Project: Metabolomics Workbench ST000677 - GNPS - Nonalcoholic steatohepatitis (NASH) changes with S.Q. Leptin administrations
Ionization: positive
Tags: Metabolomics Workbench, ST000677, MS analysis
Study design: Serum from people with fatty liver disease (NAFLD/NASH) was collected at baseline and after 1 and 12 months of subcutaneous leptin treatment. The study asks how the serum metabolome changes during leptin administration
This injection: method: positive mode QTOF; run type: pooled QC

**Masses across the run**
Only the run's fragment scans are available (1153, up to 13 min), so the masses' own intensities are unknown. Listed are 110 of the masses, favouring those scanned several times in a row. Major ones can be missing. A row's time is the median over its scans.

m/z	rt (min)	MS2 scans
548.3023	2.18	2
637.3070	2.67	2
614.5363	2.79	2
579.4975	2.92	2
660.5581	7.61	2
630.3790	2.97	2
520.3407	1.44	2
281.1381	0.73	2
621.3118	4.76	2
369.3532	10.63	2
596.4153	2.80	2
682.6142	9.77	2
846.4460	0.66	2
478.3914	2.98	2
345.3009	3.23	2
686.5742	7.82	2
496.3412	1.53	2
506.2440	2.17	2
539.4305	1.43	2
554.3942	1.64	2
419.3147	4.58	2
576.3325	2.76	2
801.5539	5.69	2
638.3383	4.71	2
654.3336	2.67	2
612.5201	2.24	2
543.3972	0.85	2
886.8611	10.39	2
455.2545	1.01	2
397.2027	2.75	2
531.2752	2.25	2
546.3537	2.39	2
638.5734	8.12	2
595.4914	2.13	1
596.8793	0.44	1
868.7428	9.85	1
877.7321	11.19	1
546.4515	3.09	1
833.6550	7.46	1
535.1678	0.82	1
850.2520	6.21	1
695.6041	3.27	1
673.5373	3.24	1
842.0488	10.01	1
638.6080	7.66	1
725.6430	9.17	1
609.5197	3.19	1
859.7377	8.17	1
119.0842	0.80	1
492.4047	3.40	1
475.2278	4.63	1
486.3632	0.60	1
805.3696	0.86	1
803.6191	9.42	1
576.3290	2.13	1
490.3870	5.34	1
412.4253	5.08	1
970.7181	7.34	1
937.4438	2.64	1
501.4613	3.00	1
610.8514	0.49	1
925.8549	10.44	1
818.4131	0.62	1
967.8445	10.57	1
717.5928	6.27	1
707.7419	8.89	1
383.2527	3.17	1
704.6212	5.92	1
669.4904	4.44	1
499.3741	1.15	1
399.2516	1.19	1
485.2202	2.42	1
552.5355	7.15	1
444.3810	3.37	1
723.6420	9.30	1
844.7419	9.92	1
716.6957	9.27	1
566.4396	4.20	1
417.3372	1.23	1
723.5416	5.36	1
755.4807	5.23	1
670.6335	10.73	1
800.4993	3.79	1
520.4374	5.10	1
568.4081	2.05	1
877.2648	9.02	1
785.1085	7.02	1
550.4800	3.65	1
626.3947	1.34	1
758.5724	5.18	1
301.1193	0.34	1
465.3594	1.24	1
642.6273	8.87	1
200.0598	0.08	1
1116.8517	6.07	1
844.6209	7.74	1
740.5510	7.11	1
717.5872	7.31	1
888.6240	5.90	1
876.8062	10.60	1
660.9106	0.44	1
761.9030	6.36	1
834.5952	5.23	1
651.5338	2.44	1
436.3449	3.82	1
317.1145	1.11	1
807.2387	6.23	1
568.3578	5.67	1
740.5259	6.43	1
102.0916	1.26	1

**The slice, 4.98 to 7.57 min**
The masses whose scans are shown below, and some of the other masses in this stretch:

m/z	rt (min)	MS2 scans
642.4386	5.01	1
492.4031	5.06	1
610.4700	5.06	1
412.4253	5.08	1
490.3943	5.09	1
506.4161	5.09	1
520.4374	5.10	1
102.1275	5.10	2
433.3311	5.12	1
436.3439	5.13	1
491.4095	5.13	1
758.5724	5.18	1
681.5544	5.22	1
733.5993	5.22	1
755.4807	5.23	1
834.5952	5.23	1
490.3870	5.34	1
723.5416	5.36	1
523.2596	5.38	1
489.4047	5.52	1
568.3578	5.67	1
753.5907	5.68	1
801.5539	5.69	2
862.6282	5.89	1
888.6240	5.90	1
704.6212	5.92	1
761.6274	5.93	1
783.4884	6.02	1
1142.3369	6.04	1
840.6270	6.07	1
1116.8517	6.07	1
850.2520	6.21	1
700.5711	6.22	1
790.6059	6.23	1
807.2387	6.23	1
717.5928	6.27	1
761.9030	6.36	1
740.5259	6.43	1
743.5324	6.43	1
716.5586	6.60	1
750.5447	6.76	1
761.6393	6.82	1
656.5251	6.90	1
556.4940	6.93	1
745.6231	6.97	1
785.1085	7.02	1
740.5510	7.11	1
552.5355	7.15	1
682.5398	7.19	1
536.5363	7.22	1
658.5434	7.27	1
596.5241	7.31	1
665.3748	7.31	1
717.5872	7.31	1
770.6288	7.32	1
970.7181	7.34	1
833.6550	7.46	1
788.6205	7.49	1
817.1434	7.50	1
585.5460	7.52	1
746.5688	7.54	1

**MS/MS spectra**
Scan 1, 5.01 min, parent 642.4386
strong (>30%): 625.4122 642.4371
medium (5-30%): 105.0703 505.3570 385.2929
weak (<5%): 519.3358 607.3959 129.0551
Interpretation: Assigned ions: 625.4122 C38H57O7+, 385.2929 C22H41O5+, 105.0703 C8H9+. Ion formula probably C38H60NO7+.
Ranked candidates for C38H56O7 [M+NH4]+: CCCCCCCCCCCCCCCC(=O)OCC(O)C1OC(c2ccc(C)cc2)OC2COC(c3ccc(C)cc3)OC21 (in silico), p=0.10 | other, p=0.90

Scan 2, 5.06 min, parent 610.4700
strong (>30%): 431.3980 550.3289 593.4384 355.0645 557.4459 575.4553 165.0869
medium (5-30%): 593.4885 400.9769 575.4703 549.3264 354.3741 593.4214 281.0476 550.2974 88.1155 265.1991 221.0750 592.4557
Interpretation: Mass differences fit NH3 to 593.4384. Assigned product ions: 593.4384 C35H61O7+, 592.4557 C35H62NO6+, 354.3741 C23H48NO+, 265.1991 C13H29O5+. Ion formula probably C35H64NO7+.

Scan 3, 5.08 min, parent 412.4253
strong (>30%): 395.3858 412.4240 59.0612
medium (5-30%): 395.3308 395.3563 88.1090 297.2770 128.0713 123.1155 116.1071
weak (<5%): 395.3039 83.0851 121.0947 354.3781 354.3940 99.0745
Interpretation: By mass alone: 128.0713 C6H10NO2+, 59.0612 C2H7N2+.

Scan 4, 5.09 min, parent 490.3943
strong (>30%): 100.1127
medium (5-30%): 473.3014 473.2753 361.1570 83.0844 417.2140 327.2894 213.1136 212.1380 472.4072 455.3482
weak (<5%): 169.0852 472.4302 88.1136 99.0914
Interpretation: Ion C30H52NO4+, likely [M+H]+ of C30H51NO4; structure open. This scan alone may not settle the call.

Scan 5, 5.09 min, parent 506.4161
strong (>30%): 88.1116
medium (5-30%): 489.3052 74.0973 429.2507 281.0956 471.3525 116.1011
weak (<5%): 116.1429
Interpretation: By mass alone: 88.1116 C5H14N+, 74.0973 C4H12N+.

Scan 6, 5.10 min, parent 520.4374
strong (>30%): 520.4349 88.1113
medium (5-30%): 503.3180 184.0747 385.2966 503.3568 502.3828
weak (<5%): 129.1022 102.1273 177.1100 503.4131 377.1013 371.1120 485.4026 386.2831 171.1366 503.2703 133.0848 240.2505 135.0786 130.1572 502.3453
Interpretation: Assigned product ions: 184.0747 C12H10NO+, 171.1366 C10H19O2+, 102.1273 C6H16N+, 88.1113 C5H14N+. Ion formula probably C32H58NO4+.

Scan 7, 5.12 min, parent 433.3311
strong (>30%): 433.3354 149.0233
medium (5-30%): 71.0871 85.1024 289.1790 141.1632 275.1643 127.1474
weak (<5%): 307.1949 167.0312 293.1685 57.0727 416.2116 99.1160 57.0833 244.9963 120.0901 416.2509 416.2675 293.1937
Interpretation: By mass alone: 141.1632 C10H21+, 127.1474 C9H19+, 99.1160 C7H15+.

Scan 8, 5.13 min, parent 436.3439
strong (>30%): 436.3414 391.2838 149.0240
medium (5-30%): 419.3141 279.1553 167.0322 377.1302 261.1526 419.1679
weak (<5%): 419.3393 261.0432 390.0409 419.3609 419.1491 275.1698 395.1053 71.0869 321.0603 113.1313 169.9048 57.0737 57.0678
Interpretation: Mass differences fit NH3 to 419.3141, C2H7N to 391.2838. Likely Diisononyl phthalate, CC(C)CCCCCCOC(=O)c1ccccc1C(=O)OCCCCCCC(C)C or a close isomer (C26H42O4, [M+NH4]+). Likely class: Benzene and substituted derivatives. This scan alone may not settle the call.

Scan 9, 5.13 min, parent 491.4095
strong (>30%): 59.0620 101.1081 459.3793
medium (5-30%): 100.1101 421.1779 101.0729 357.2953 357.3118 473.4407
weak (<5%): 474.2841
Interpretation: Mass differences fit CH4O to 459.3793. By mass alone: 101.1081 C5H13N2+.

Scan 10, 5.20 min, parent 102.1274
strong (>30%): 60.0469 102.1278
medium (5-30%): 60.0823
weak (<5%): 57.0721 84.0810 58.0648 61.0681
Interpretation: Ion formula probably C6H16N+. Much of the strong signal is not assigned to this ion.

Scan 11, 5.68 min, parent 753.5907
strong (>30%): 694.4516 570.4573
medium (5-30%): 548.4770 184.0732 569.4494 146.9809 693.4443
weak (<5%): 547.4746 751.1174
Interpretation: Fragment formulas: 548.4770 C31H67NO4P+, 184.0732 C5H15NO4P+. Ion formula probably C43H82N2O6P+.

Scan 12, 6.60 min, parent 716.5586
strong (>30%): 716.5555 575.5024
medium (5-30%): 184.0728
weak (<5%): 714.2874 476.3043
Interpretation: Assigned ions: 575.5024 C37H67O4+, 184.0728 C5H15NO4P+. Ion C40H79NO7P+, likely [M+H]+ of C40H78NO7P; structure open. Likely class: Glycerophospholipids.

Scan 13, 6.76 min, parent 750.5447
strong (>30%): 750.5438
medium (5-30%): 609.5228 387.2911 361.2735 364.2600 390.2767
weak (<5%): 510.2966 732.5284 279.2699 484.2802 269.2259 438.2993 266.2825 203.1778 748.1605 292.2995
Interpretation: Assigned ions: 364.2600 C18H39NO4P+, 361.2735 C23H37O3+. Ion C43H77NO7P+, likely [M+H]+ of C43H76NO7P; structure open. Likely class: Glycerophospholipids.

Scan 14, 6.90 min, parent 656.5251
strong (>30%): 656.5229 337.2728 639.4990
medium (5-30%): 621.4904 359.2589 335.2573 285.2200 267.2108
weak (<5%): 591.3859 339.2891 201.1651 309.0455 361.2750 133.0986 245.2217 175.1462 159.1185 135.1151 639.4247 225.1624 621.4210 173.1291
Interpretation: Fragment formulas: 639.4990 C41H67O5+, 621.4904 C41H65O4+, 359.2589 C23H35O3+, 337.2728 C21H37O3+. DG 18:2_20:5, C41H66O5, [M+NH4]+; diacylglycerol by its class-specific fragments. Chain lengths come from the fragments; sn-positions and double-bond positions are open.

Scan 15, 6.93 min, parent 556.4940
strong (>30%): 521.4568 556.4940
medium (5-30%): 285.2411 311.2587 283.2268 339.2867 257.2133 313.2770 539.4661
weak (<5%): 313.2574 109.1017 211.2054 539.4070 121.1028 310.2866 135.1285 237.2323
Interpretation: Assigned product ions: 521.4568 C33H61O4+, 285.2411 C17H33O3+. Fragments are those of a diacylglycerol. Mass fits DG 30:1, C33H62O5, as [M+NH4]+.

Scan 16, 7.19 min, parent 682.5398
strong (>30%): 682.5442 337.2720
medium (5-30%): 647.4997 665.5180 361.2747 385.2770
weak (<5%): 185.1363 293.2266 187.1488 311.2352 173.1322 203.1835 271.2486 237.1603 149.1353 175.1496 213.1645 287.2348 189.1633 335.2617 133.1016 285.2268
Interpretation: Peaks explained: 647.4997 C43H67O4+, 361.2747 C23H37O3+, 337.2720 C21H37O3+, 293.2266 C22H29+. diacylglycerol; DG 40:8; C43H68O5; [M+NH4]+. Only the total of carbons and double bonds is known.

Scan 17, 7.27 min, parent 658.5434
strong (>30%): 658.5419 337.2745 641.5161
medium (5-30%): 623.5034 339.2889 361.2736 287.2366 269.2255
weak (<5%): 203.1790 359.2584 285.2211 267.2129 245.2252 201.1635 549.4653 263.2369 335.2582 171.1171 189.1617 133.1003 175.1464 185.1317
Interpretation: Fragment formulas: 641.5161 C41H69O5+, 623.5034 C41H67O4+, 339.2889 C21H39O3+, 337.2745 C21H37O3+. DG 18:2_20:4, C41H68O5, [M+NH4]+; diacylglycerol by its class-specific fragments.

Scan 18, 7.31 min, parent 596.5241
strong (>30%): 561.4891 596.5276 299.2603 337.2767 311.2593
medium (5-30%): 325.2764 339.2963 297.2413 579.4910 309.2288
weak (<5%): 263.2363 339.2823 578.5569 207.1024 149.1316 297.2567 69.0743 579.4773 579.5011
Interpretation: Fragment formulas: 561.4891 C36H65O4+, 311.2593 C19H35O3+, 297.2413 C18H33O3+, 263.2363 C18H31O+. Composition C36H70NO5+; not identified further. Likely class: Glycerolipids.

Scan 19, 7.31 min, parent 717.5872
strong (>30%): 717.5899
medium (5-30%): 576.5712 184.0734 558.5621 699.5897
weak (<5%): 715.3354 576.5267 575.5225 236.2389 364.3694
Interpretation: Assigned product ions: 576.5712 C38H74NO2+, 558.5621 C38H72NO+, 184.0734 C5H15NO4P+. Composition C40H82N2O6P+; not identified further. Likely class: Organic phosphoric acids and derivatives.

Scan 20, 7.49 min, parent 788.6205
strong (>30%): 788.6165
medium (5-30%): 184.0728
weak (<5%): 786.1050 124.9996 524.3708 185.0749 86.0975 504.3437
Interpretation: Fragments: 184.0728 C5H15NO4P+, 124.9996 C2H6O4P+. phosphatidylcholine; PC 36:1; C44H86NO8P; [M+H]+. Sum composition; the individual chains are not resolved.

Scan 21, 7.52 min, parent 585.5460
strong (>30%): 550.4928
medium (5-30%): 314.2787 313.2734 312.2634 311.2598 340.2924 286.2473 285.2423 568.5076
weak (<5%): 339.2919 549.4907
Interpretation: Tentative formulas, best first: C36H73O5+ 0.64. The first would be C36H72O5 as [M+H]+. Under C36H73O5+: assigned product ions: 313.2734 C19H37O3+, 311.2598 C19H35O3+, 285.2423 C17H33O3+.

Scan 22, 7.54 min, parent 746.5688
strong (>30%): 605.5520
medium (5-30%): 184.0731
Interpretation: Peaks explained: 605.5520 C39H73O4+, 184.0731 C5H15NO4P+. Composition C41H81NO8P+; not identified further. Likely class: Glycerophospholipids.

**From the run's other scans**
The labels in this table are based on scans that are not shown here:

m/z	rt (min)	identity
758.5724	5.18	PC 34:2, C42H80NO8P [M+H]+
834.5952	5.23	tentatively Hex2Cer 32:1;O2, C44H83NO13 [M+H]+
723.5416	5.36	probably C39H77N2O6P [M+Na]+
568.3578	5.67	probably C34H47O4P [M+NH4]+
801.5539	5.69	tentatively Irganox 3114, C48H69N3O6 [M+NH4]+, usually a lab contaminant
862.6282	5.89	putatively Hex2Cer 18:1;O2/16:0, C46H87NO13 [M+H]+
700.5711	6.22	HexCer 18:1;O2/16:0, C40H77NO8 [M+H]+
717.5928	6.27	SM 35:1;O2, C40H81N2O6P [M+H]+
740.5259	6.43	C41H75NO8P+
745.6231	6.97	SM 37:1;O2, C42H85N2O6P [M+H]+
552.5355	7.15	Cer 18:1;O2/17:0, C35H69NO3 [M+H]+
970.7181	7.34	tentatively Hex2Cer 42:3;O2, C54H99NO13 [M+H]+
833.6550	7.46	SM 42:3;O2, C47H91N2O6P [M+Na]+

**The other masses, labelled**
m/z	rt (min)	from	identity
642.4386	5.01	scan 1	tentatively C38H60NO7+
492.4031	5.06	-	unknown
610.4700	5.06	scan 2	tentatively C35H64NO7+
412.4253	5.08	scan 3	unknown
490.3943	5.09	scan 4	probably C30H51NO4 [M+H]+
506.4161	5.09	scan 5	unknown
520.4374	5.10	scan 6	tentatively C32H58NO4+
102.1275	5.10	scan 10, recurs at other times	tentatively C6H16N+ (the spectrum may be mixed) (perhaps background, or a peak's tail)
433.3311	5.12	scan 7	unknown
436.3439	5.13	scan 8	likely Diisononyl phthalate or an isomer, C26H42O4 [M+NH4]+, usually a lab contaminant
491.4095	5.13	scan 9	unknown
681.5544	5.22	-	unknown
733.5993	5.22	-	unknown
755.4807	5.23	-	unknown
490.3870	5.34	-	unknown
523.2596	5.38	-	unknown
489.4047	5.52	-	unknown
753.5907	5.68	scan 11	tentatively C43H82N2O6P+
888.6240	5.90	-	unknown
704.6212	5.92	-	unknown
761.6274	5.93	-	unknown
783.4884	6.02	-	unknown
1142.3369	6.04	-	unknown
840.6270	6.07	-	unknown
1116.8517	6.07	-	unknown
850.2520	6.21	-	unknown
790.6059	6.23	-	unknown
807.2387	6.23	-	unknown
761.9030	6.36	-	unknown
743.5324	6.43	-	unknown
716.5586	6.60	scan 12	probably C40H78NO7P [M+H]+
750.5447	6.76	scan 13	probably C43H76NO7P [M+H]+
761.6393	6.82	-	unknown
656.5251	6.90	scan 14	DG 18:2_20:5, C41H66O5 [M+NH4]+
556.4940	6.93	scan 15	DG 30:1, C33H62O5 [M+NH4]+
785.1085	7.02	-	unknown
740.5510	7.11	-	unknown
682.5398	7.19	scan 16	DG 40:8, C43H68O5 [M+NH4]+
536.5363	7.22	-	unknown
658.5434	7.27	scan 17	DG 18:2_20:4, C41H68O5 [M+NH4]+
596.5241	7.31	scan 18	C36H70NO5+
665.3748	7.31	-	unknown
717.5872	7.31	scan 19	C40H82N2O6P+
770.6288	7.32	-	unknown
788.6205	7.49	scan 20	PC 36:1, C44H86NO8P [M+H]+
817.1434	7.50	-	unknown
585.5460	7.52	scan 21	unknown
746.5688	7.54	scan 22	C41H81NO8P+